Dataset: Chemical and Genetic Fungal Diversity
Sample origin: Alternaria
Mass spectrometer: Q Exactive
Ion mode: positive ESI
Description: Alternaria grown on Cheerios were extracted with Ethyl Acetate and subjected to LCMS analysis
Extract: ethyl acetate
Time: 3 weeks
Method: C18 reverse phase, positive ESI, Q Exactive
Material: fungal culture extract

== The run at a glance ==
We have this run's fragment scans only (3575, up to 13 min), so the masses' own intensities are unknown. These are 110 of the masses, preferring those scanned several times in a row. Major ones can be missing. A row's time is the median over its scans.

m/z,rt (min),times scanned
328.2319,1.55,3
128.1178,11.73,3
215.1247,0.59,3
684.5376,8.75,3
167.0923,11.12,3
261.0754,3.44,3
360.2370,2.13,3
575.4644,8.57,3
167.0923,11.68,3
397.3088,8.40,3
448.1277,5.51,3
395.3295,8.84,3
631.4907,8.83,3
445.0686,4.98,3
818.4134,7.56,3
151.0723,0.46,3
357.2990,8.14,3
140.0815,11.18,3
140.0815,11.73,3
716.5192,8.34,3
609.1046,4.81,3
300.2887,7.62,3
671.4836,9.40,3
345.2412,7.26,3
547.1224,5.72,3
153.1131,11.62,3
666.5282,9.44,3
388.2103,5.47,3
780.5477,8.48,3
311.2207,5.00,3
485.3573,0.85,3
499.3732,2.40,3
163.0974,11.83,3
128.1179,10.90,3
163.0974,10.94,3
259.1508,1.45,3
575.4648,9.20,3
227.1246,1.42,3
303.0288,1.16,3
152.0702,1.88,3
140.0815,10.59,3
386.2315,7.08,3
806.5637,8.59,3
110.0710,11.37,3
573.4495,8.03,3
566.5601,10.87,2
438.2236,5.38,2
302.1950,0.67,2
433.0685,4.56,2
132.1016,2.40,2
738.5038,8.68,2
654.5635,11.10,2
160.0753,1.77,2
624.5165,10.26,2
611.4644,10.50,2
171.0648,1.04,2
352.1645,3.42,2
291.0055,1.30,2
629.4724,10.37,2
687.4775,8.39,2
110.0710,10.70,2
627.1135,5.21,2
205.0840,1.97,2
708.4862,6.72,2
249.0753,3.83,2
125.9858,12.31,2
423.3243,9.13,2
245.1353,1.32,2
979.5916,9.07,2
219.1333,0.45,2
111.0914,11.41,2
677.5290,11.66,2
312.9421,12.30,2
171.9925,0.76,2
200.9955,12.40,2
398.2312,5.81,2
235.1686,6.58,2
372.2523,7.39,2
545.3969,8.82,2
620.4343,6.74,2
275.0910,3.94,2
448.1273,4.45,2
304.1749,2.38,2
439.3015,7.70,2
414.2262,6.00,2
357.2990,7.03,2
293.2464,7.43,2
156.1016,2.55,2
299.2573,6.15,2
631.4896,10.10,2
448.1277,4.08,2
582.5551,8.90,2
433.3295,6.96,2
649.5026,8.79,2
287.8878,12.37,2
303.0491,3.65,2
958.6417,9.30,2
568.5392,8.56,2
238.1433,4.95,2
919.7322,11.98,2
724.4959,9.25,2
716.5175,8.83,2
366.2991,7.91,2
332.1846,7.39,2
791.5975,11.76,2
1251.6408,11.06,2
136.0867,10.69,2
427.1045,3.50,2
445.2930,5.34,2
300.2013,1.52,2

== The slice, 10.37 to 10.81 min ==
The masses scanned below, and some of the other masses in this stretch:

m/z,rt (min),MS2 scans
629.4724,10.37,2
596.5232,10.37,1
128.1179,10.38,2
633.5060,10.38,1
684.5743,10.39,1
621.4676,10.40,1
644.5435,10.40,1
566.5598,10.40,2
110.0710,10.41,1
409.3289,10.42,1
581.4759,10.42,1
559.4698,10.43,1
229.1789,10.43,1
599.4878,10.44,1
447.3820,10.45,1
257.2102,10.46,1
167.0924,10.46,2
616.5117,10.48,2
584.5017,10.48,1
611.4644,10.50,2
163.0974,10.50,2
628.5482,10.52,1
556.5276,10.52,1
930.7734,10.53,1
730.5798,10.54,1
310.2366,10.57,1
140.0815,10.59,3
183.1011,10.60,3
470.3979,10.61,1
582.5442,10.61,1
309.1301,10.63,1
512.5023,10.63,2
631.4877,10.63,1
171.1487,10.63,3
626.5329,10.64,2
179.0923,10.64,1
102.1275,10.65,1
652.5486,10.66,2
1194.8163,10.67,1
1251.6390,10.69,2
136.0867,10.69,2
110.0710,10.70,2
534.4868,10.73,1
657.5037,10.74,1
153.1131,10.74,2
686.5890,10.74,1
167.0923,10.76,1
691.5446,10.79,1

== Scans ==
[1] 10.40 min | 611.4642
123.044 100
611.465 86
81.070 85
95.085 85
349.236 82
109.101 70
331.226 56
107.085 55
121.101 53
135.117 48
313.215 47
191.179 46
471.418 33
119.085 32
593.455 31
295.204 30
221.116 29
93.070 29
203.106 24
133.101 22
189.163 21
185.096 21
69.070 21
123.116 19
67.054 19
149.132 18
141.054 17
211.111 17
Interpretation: Ion formula probably C39H63O5+. Another ion of the same compound would help confirm this. Confidence 0.69.
Annotated peaks: 67.054 C5H7+ | 69.070 C5H9+ | 81.070 C6H9+ | 93.070 C7H9+ | 95.085 C7H11+ | 107.085 C8H11+ | 109.101 C8H13+ | 119.085 C9H11+ | 123.044 C7H7O2+ | 123.116 C9H15+ | 133.101 C10H13+ | 135.117 C10H15+ | 141.054 C7H9O3+ | 149.132 C11H17+ | 185.096 C13H13O+ | 189.163 C14H21+ | 191.179 C14H23+ | 203.106 C13H15O2+ | 211.111 C15H15O+ | 221.116 C13H17O3+ | 295.204 C21H27O+ | 313.215 C21H29O2+ | 331.226 C21H31O3+ | 349.236 C21H33O4+ | 471.418 C32H55O2+ | 593.455 C39H61O4+ (loss of H2O) | 611.465 C39H63O5+ (precursor)

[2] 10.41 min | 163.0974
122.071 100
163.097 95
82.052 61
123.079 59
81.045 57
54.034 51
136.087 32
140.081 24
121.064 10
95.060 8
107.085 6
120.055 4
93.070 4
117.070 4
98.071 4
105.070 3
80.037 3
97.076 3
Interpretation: The ion is C8H11N4+. Confidence 1.00.
Annotated peaks: 54.034 C3H4N+ | 81.045 C4H5N2+ (loss of C4H6N2) | 95.060 C5H7N2+ (loss of C3H4N2) | 121.064 C6H7N3+• | 122.071 C6H8N3+ (loss of C2H3N) | 123.079 C6H9N3+• | 136.087 C7H10N3+ (loss of HCN) | 163.097 C8H11N4+ (precursor)

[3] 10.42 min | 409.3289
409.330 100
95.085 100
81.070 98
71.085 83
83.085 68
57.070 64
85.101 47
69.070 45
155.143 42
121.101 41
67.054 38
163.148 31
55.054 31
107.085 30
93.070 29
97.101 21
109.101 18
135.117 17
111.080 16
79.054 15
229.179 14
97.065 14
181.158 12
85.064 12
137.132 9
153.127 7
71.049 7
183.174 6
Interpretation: Ion C25H45O4+, likely [M+H-H2O]+ of C25H46O5; structure open. Confidence 0.78.
Annotated peaks: 55.054 C4H7+ | 57.070 C4H9+ | 67.054 C5H7+ | 69.070 C5H9+ | 71.049 C4H7O+ | 71.085 C5H11+ | 79.054 C6H7+ | 81.070 C6H9+ | 83.085 C6H11+ | 85.064 C5H9O+ | 85.101 C6H13+ | 93.070 C7H9+ | 95.085 C7H11+ | 97.065 C6H9O+ | 97.101 C7H13+ | 107.085 C8H11+ | 109.101 C8H13+ | 111.080 C7H11O+ | 135.117 C10H15+ | 137.132 C10H17+ | 153.127 C10H17O+ | 155.143 C10H19O+ | 163.148 C12H19+ | 181.158 C12H21O+ | 183.174 C12H23O+ | 229.179 C13H25O3+ | 409.330 C25H45O4+ (precursor)

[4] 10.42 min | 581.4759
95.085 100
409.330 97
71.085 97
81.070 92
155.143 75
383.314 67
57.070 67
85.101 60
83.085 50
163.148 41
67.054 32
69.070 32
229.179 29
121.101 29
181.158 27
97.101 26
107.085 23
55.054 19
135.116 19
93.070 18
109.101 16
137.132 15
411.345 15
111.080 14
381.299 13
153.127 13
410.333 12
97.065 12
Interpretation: Ion formula probably C35H65O6+. Confidence 0.78. Likely class: Glycerolipids.
Annotated peaks: 55.054 C4H7+ | 57.070 C4H9+ | 67.054 C5H7+ | 69.070 C5H9+ | 71.085 C5H11+ | 81.070 C6H9+ | 83.085 C6H11+ | 85.101 C6H13+ | 93.070 C7H9+ | 95.085 C7H11+ | 97.065 C6H9O+ | 97.101 C7H13+ | 107.085 C8H11+ | 109.101 C8H13+ | 111.080 C7H11O+ | 135.116 C10H15+ | 137.132 C10H17+ | 153.127 C10H17O+ | 155.143 C10H19O+ | 163.148 C12H19+ | 181.158 C12H21O+ | 229.179 C13H25O3+ | 381.299 C23H41O4+ | 383.314 C23H43O4+ | 409.330 C25H45O4+ | 411.345 C25H47O4+

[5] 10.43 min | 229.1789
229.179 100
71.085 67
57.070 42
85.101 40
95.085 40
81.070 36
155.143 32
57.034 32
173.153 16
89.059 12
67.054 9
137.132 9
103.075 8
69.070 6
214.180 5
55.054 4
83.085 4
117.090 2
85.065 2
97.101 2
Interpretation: The ion is C13H25O3+. Confidence 1.00. Likely class: Glycerolipids.
Annotated peaks: 55.054 C4H7+ | 57.034 C3H5O+ | 57.070 C4H9+ | 67.054 C5H7+ | 69.070 C5H9+ | 71.085 C5H11+ | 81.070 C6H9+ | 83.085 C6H11+ | 85.101 C6H13+ | 95.085 C7H11+ | 103.075 C5H11O2+ | 137.132 C10H17+ (loss of C3H8O3) | 155.143 C10H19O+ (loss of C3H6O2) | 173.153 C10H21O2+ (loss of C3H4O) | 229.179 C13H25O3+ (precursor)

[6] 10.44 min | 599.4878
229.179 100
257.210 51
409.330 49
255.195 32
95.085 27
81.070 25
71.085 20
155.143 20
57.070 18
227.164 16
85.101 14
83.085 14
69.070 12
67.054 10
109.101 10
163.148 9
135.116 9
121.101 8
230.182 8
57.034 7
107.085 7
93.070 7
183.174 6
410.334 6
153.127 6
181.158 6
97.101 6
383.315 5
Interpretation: Ion formula probably C35H67O7+. Another ion of the same compound would help confirm this. Confidence 0.68.
Annotated peaks: 57.034 C3H5O+ | 57.070 C4H9+ | 67.054 C5H7+ | 69.070 C5H9+ | 71.085 C5H11+ | 81.070 C6H9+ | 83.085 C6H11+ | 85.101 C6H13+ | 93.070 C7H9+ | 95.085 C7H11+ | 97.101 C7H13+ | 107.085 C8H11+ | 109.101 C8H13+ | 135.116 C10H15+ | 153.127 C10H17O+ | 155.143 C10H19O+ | 163.148 C12H19+ | 181.158 C12H21O+ | 183.174 C12H23O+ | 227.164 C13H23O3+ | 229.179 C13H25O3+ | 255.195 C15H27O3+ | 257.210 C15H29O3+ | 383.315 C23H43O4+ | 409.330 C25H45O4+

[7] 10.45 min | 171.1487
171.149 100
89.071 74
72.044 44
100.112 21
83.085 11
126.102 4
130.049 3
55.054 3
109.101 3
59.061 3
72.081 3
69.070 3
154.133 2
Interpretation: Ion C9H19N2O+, likely [M+H]+ of C9H18N2O; structure open. Confidence 0.87.
Annotated peaks: 55.054 C4H7+ | 59.061 C2H7N2+ | 72.044 C3H6NO+ (loss of C6H13N) | 83.085 C6H11+ (loss of C3H8N2O) | 89.071 C3H9N2O+ (loss of C6H10) | 100.112 C6H14N+ (loss of C3H5NO) | 109.101 C8H13+ (loss of CH6N2O) | 171.149 C9H19N2O+ (precursor)
Possible structures for C9H18N2O [M+H]+ (probability): 3-Cyclohexyl-1,1-dimethylurea, CN(C)C(=O)NC1CCCCC1 0.27 | not listed 0.73

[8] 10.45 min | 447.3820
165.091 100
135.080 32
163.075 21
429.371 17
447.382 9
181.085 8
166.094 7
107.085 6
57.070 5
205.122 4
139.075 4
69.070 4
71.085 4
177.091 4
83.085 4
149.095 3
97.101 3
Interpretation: Ion C29H51O3+, likely [M+H]+ of C29H50O3; structure open. Confidence 0.86. Likely class: Prenol lipids.
Annotated peaks: 57.070 C4H9+ | 69.070 C5H9+ | 71.085 C5H11+ | 107.085 C8H11+ | 135.080 C9H11O+ | 139.075 C8H11O2+ | 163.075 C10H11O2+ | 165.091 C10H13O2+ | 181.085 C10H13O3+ | 205.122 C13H17O2+ | 429.371 C29H49O2+ (loss of H2O) | 447.382 C29H51O3+ (precursor)
Possible structures for C29H50O3 [M+H]+ (probability): Tocopherylquinone, CC1=C(C)C(=O)C(CCC(C)(O)CCCC(C)CCCC(C)CCCC(C)C)=C(C)C1=O 0.50 | CC1=C(C)C(=O)C2(CCC(C)CCCC(C)CCCC(C)CCCC(C)C)OC2(C)C1=O 0.06 | CC1=C(C)C2=C(CCC(C)(CCCC(C)CCCC(C)CCCC(C)C)O2)C(C)(O)C1=O 0.06 | Cc1c(O)c(C)c2c(c1CO)OC(C)(CCCC(C)CCCC(C)CCCC(C)C)CC2 0.05 | CC1=C(C)C(C)(O)C(=O)C2=C1OC(C)(CCCC(C)CCCC(C)CCCC(C)C)CC2 0.04 | not listed 0.29

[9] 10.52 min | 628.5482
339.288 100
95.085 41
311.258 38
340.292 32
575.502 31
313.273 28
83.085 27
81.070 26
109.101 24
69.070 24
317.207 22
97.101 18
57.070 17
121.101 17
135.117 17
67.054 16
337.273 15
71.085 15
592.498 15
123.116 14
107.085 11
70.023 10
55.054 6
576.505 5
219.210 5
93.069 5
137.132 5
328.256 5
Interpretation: Ion C37H74NO6+, likely [M+NH4]+ of C37H70O6; structure open. Confidence 0.75.
Annotated peaks: 55.054 C4H7+ | 57.070 C4H9+ | 67.054 C5H7+ | 69.070 C5H9+ | 71.085 C5H11+ | 81.070 C6H9+ | 83.085 C6H11+ | 93.069 C7H9+ | 95.085 C7H11+ | 97.101 C7H13+ | 107.085 C8H11+ | 109.101 C8H13+ | 123.116 C9H15+ | 135.117 C10H15+ | 137.132 C10H17+ | 219.210 C16H27+ | 311.258 C19H35O3+ | 313.273 C19H37O3+ | 337.273 C21H37O3+ | 339.288 C21H39O3+ | 575.502 C37H67O4+ (loss of 2 H2O + NH3)

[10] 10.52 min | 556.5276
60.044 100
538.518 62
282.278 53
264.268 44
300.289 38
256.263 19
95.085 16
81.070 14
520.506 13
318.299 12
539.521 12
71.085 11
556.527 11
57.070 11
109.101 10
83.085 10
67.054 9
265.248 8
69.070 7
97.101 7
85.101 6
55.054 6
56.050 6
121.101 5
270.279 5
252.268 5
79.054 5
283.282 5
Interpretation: Likely the lipid Cer 34:0;O3 (C34H69NO4, [M+H]+). Confidence 0.71.
Annotated peaks: 55.054 C4H7+ | 56.050 C3H6N+ | 57.070 C4H9+ | 60.044 C2H6NO+ | 67.054 C5H7+ | 69.070 C5H9+ | 71.085 C5H11+ | 79.054 C6H7+ | 81.070 C6H9+ | 83.085 C6H11+ | 85.101 C6H13+ | 95.085 C7H11+ | 97.101 C7H13+ | 109.101 C8H13+ | 252.268 C17H34N+ | 256.263 C16H34NO+ | 264.268 C18H34N+ | 270.279 C17H36NO+ | 282.278 C18H36NO+ | 300.289 C18H38NO2+ | 318.299 C18H40NO3+ | 520.506 C34H66NO2+ (loss of 2 H2O) | 538.518 C34H68NO3+ (loss of H2O) | 556.527 C34H70NO4+ (precursor)

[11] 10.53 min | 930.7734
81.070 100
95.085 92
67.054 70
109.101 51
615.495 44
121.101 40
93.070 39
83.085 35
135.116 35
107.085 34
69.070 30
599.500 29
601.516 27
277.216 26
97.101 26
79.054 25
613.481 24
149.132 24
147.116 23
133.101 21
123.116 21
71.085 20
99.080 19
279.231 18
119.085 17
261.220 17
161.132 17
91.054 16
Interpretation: Ion C57H104NO8+, likely [M+NH4]+ of C57H100O8; structure open. Confidence 0.88.
Annotated peaks: 67.054 C5H7+ | 69.070 C5H9+ | 71.085 C5H11+ | 79.054 C6H7+ | 81.070 C6H9+ | 83.085 C6H11+ | 91.054 C7H7+ | 93.070 C7H9+ | 95.085 C7H11+ | 97.101 C7H13+ | 99.080 C6H11O+ | 107.085 C8H11+ | 109.101 C8H13+ | 119.085 C9H11+ | 123.116 C9H15+ | 133.101 C10H13+ | 135.116 C10H15+ | 147.116 C11H15+ | 149.132 C11H17+ | 161.132 C12H17+ | 261.220 C18H29O+ | 277.216 C18H29O2+ | 279.231 C18H31O2+ | 599.500 C39H67O4+ | 601.516 C39H69O4+ | 613.481 C39H65O5+ | 615.495 C39H67O5+

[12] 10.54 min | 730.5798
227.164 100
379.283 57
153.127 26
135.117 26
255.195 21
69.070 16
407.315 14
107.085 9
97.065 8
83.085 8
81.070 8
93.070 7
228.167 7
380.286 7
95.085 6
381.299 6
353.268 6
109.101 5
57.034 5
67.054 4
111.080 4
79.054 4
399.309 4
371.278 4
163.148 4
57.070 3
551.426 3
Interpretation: Ion C41H80NO9+, likely [M+NH4]+ of C41H76O9; structure open. A better scan would help confirm this. Confidence 0.78.
Annotated peaks: 57.034 C3H5O+ | 67.054 C5H7+ | 69.070 C5H9+ | 79.054 C6H7+ | 81.070 C6H9+ | 83.085 C6H11+ | 93.070 C7H9+ | 95.085 C7H11+ | 97.065 C6H9O+ | 107.085 C8H11+ | 109.101 C8H13+ | 111.080 C7H11O+ | 135.117 C10H15+ | 153.127 C10H17O+ | 227.164 C13H23O3+ | 255.195 C15H27O3+ | 353.268 C21H37O4+ | 379.283 C23H39O4+ | 381.299 C23H41O4+

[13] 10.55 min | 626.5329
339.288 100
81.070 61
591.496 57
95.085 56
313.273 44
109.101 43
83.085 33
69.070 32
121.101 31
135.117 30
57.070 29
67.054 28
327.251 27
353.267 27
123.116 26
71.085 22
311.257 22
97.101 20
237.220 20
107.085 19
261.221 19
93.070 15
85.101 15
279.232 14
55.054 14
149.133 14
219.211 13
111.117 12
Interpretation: Ion formula probably C37H72NO6+.
Annotated peaks: 55.054 C4H7+ | 57.070 C4H9+ | 67.054 C5H7+ | 69.070 C5H9+ | 71.085 C5H11+ | 81.070 C6H9+ | 83.085 C6H11+ | 85.101 C6H13+ | 93.070 C7H9+ | 95.085 C7H11+ | 97.101 C7H13+ | 107.085 C8H11+ | 109.101 C8H13+ | 111.117 C8H15+ | 123.116 C9H15+ | 135.117 C10H15+ | 149.133 C11H17+ | 219.211 C16H27+ | 237.220 C16H29O+ | 261.221 C18H29O+ | 279.232 C18H31O2+ | 311.257 C19H35O3+ | 313.273 C19H37O3+ | 327.251 C19H35O4+ | 339.288 C21H39O3+ | 353.267 C21H37O4+ | 591.496 C37H67O5+ (loss of H2O + NH3)

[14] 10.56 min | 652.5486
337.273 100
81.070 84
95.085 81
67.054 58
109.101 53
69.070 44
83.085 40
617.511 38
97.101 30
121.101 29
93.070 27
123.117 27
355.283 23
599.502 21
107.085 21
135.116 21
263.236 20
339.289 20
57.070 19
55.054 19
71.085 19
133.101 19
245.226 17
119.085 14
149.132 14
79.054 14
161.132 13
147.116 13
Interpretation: Ion formula probably C39H74NO6+.
Annotated peaks: 55.054 C4H7+ | 57.070 C4H9+ | 67.054 C5H7+ | 69.070 C5H9+ | 71.085 C5H11+ | 79.054 C6H7+ | 81.070 C6H9+ | 83.085 C6H11+ | 93.070 C7H9+ | 95.085 C7H11+ | 97.101 C7H13+ | 107.085 C8H11+ | 109.101 C8H13+ | 119.085 C9H11+ | 123.117 C9H15+ | 133.101 C10H13+ | 135.116 C10H15+ | 147.116 C11H15+ | 149.132 C11H17+ | 161.132 C12H17+ | 245.226 C18H29+ | 263.236 C18H31O+ | 337.273 C21H37O3+ | 339.289 C21H39O3+ | 355.283 C21H39O4+ | 599.502 C39H67O4+ (loss of 2 H2O + NH3) | 617.511 C39H69O5+ (loss of H2O + NH3)

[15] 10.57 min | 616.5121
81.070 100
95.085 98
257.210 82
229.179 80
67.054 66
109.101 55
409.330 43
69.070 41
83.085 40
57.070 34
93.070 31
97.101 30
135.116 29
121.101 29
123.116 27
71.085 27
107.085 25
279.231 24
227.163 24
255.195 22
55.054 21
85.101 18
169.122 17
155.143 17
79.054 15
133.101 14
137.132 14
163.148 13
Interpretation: Formula candidates: C35H70NO7+, score 0.87. Assuming C35H70NO7+: peaks explained: 279.231 C18H31O2+, 257.210 C15H29O3+, 255.195 C15H27O3+, 229.179 C13H25O3+, 227.163 C13H23O3+, 169.122 C10H17O2+, 163.148 C12H19+, 155.143 C10H19O+, 137.132 C10H17+, 135.116 C10H15+, 133.101 C10H13+, 123.116 C9H15+, 109.101 C8H13+, 107.085 C8H11+, 97.101 C7H13+, 95.085 C7H11+, 93.070 C7H9+, 85.101 C6H13+, 83.085 C6H11+, 81.070 C6H9+, 79.054 C6H7+, 71.085 C5H11+, 69.070 C5H9+, 67.054 C5H7+, 57.070 C4H9+, 55.054 C4H7+.

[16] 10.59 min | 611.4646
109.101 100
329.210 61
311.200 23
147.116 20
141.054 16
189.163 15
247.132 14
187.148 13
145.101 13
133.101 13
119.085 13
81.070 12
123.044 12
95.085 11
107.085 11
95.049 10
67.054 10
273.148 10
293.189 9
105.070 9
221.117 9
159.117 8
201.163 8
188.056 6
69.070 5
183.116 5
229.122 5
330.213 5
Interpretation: Formula candidates: C39H63O5+, score 0.85. Assuming C39H63O5+: assigned ions: 329.210 C21H29O3+, 311.200 C21H27O2+, 293.189 C21H25O+, 273.148 C17H21O3+, 247.132 C15H19O3+, 229.122 C15H17O2+, 221.117 C13H17O3+, 201.163 C15H21+, 189.163 C14H21+, 187.148 C14H19+, 183.116 C14H15+, 159.117 C12H15+, 147.116 C11H15+, 145.101 C11H13+, 141.054 C7H9O3+, 133.101 C10H13+, 123.044 C7H7O2+, 119.085 C9H11+, 109.101 C8H13+, 107.085 C8H11+, 105.070 C8H9+, 95.085 C7H11+, 95.049 C6H7O+, 81.070 C6H9+, 69.070 C5H9+, 67.054 C5H7+.

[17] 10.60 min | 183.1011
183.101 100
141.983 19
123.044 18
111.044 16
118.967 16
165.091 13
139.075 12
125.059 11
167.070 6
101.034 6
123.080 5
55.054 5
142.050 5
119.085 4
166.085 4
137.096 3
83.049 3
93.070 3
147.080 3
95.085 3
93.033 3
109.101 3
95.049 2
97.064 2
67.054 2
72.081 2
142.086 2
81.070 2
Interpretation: Ion C10H15O3+, likely [M+H]+ of C10H14O3; structure open. Confidence 0.83.
Annotated peaks: 55.054 C4H7+ | 67.054 C5H7+ | 81.070 C6H9+ | 83.049 C5H7O+ | 93.033 C6H5O+ (loss of C4H10O2) | 93.070 C7H9+ (loss of C3H6O3) | 95.049 C6H7O+ (loss of C4H8O2) | 95.085 C7H11+ (loss of C3H4O3) | 97.064 C6H9O+ (loss of C4H6O2) | 109.101 C8H13+ (loss of C2H2O3) | 111.044 C6H7O2+ (loss of C4H8O) | 119.085 C9H11+ (loss of CH2O2 + H2O) | 123.044 C7H7O2+ (loss of C3H8O) | 123.080 C8H11O+ (loss of C2H4O2) | 125.059 C7H9O2+ (loss of C3H6O) | 137.096 C9H13O+ (loss of CH2O2) | 139.075 C8H11O2+ (loss of C2H4O) | 147.080 C10H11O+ (loss of 2 H2O) | 165.091 C10H13O2+ (loss of H2O) | 167.070 C9H11O3+ (loss of CH4) | 183.101 C10H15O3+ (precursor)

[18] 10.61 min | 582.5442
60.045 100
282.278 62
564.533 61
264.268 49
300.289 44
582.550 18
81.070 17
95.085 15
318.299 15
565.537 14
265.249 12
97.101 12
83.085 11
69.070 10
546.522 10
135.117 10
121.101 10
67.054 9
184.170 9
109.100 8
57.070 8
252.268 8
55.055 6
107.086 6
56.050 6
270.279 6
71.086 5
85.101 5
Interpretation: Tentatively the lipid Cer 36:1;O3 (C36H71NO4, [M+H]+). Confidence 0.63.
Annotated peaks: 55.055 C4H7+ | 56.050 C3H6N+ | 57.070 C4H9+ | 60.045 C2H6NO+ | 67.054 C5H7+ | 69.070 C5H9+ | 71.086 C5H11+ | 81.070 C6H9+ | 83.085 C6H11+ | 85.101 C6H13+ | 95.085 C7H11+ | 97.101 C7H13+ | 107.086 C8H11+ | 109.100 C8H13+ | 135.117 C10H15+ | 184.170 C11H22NO+ | 252.268 C17H34N+ | 264.268 C18H34N+ | 270.279 C17H36NO+ | 282.278 C18H36NO+ | 300.289 C18H38NO2+ | 318.299 C18H40NO3+ | 546.522 C36H68NO2+ (loss of 2 H2O) | 564.533 C36H70NO3+ (loss of H2O) | 582.550 C36H72NO4+ (precursor)

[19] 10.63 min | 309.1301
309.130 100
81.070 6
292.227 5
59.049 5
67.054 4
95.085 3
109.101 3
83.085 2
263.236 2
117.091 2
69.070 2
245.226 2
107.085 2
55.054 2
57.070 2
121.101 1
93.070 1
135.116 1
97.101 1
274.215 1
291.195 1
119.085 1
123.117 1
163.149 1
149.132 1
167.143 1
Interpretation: Ion C14H22NaO6+, likely [M+Na]+ of C14H22O6; structure open. Confidence 0.73.
Annotated peaks: 55.054 C4H7+ | 57.070 C4H9+ | 59.049 C3H7O+ | 67.054 C5H7+ | 69.070 C5H9+ | 81.070 C6H9+ | 83.085 C6H11+ | 93.070 C7H9+ | 95.085 C7H11+ | 97.101 C7H13+ | 107.085 C8H11+ | 109.101 C8H13+ | 117.091 C6H13O2+ | 119.085 C9H11+ | 123.117 C9H15+ | 135.116 C10H15+ | 149.132 C11H17+ | 163.149 C12H19+ | 167.143 C11H19O+ | 309.130 C14H22NaO6+ (precursor)

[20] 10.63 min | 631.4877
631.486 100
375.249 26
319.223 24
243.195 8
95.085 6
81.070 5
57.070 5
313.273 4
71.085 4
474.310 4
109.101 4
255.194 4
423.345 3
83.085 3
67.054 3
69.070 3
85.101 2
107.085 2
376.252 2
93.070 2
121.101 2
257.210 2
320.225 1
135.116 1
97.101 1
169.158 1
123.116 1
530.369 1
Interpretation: Ion formula probably C37H68NaO6+.
Annotated peaks: 57.070 C4H9+ | 67.054 C5H7+ | 69.070 C5H9+ | 71.085 C5H11+ | 81.070 C6H9+ | 83.085 C6H11+ | 85.101 C6H13+ | 93.070 C7H9+ | 95.085 C7H11+ | 107.085 C8H11+ | 109.101 C8H13+ | 243.195 C14H27O3+ | 255.194 C15H27O3+ | 257.210 C15H29O3+ | 313.273 C19H37O3+ | 319.223 C18H32NaO3+ | 375.249 C21H36NaO4+ | 423.345 C26H47O4+ | 631.486 C37H68NaO6+ (precursor)

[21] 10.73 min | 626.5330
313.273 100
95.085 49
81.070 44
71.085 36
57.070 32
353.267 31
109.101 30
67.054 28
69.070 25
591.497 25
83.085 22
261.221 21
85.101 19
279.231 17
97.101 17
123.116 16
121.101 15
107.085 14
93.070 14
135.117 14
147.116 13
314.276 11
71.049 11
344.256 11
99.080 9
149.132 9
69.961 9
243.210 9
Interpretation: Ion C37H72NO6+, likely [M+NH4]+ of C37H68O6; structure open. Confidence 0.99. Likely class: Glycerolipids.
Annotated peaks: 57.070 C4H9+ | 67.054 C5H7+ | 69.070 C5H9+ | 71.049 C4H7O+ | 71.085 C5H11+ | 81.070 C6H9+ | 83.085 C6H11+ | 85.101 C6H13+ | 93.070 C7H9+ | 95.085 C7H11+ | 97.101 C7H13+ | 99.080 C6H11O+ | 107.085 C8H11+ | 109.101 C8H13+ | 123.116 C9H15+ | 135.117 C10H15+ | 147.116 C11H15+ | 149.132 C11H17+ | 243.210 C18H27+ | 261.221 C18H29O+ | 279.231 C18H31O2+ | 313.273 C19H37O3+ | 353.267 C21H37O4+ | 591.497 C37H67O5+ (loss of H2O + NH3)

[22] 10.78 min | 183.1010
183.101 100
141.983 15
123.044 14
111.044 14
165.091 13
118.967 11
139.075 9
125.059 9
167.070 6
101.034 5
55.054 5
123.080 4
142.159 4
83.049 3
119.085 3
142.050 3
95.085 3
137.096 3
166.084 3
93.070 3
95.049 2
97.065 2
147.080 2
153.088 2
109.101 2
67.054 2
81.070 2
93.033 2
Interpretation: Ion C10H15O3+, likely [M+H]+ of C10H14O3; structure open. Confidence 0.83.
Annotated peaks: 55.054 C4H7+ | 67.054 C5H7+ | 81.070 C6H9+ | 83.049 C5H7O+ | 93.033 C6H5O+ (loss of C4H10O2) | 93.070 C7H9+ (loss of C3H6O3) | 95.049 C6H7O+ (loss of C4H8O2) | 95.085 C7H11+ (loss of C3H4O3) | 97.065 C6H9O+ (loss of C4H6O2) | 109.101 C8H13+ (loss of C2H2O3) | 111.044 C6H7O2+ (loss of C4H8O) | 119.085 C9H11+ (loss of CH2O2 + H2O) | 123.044 C7H7O2+ (loss of C3H8O) | 123.080 C8H11O+ (loss of C2H4O2) | 125.059 C7H9O2+ (loss of C3H6O) | 137.096 C9H13O+ (loss of CH2O2) | 139.075 C8H11O2+ (loss of C2H4O) | 147.080 C10H11O+ (loss of 2 H2O) | 165.091 C10H13O2+ (loss of H2O) | 167.070 C9H11O3+ (loss of CH4) | 183.101 C10H15O3+ (precursor)

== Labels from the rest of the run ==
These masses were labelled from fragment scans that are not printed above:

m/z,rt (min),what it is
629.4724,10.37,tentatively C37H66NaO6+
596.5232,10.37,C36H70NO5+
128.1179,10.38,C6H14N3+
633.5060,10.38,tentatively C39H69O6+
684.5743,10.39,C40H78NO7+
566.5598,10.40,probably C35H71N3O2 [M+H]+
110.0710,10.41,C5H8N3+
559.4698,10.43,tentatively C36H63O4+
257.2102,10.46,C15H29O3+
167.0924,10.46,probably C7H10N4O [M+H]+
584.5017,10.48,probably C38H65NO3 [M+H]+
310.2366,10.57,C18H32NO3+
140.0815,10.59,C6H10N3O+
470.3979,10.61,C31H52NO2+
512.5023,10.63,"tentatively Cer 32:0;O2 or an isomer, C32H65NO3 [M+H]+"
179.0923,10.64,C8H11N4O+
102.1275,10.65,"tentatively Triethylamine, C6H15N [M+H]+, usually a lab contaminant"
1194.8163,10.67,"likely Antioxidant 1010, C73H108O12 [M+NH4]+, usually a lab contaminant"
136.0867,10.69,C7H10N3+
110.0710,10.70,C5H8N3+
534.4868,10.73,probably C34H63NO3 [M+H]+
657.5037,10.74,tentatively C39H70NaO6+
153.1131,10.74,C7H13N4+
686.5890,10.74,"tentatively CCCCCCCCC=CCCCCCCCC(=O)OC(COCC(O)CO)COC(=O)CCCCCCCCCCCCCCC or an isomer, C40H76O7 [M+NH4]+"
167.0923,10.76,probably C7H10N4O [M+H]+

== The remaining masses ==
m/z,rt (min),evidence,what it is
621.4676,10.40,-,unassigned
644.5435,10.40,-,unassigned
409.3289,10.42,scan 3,probably C25H46O5 [M+H-H2O]+
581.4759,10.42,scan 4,tentatively C35H65O6+
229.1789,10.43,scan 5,C13H25O3+
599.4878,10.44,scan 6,tentatively C35H67O7+
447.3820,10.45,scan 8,probably C29H50O3 [M+H]+
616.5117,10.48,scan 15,unassigned
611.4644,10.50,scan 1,tentatively C39H63O5+
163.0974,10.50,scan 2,C8H11N4+
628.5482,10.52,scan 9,probably C37H70O6 [M+NH4]+
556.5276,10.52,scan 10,"likely Cer 34:0;O3, C34H69NO4 [M+H]+"
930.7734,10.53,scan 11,probably C57H100O8 [M+NH4]+
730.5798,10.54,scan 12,probably C41H76O9 [M+NH4]+
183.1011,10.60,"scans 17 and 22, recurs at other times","probably C10H14O3 [M+H]+ (perhaps background, or a peak's tail)"
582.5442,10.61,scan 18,"tentatively Cer 36:1;O3, C36H71NO4 [M+H]+"
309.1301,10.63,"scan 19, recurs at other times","probably C14H22O6 [M+Na]+ (perhaps background, or a peak's tail)"
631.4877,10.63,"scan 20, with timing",probably [M+Na]+ of the molecule that gives 626.5329 (C37H68O6)
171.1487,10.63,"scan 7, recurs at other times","probably C9H18N2O [M+H]+ (perhaps background, or a peak's tail)"
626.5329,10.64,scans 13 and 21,probably C37H68O6 [M+NH4]+
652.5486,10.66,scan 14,tentatively C39H74NO6+
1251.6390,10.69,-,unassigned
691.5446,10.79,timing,probably [M+Na]+ of the molecule that gives 686.5890 (C40H76O7)

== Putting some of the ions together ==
- At 10.64 min, 2 masses probably come from one molecule, C37H68O6: 626.5329 [M+NH4]+ and 631.4877 [M+Na]+.
- At 10.74 min, 2 masses probably come from one molecule, tentatively CCCCCCCCC=CCCCCCCCC(=O)OC(COCC(O)CO)COC(=O)CCCCCCCCCCCCCCC or an isomer (C40H76O7): 686.5890 [M+NH4]+ and 691.5446 [M+Na]+.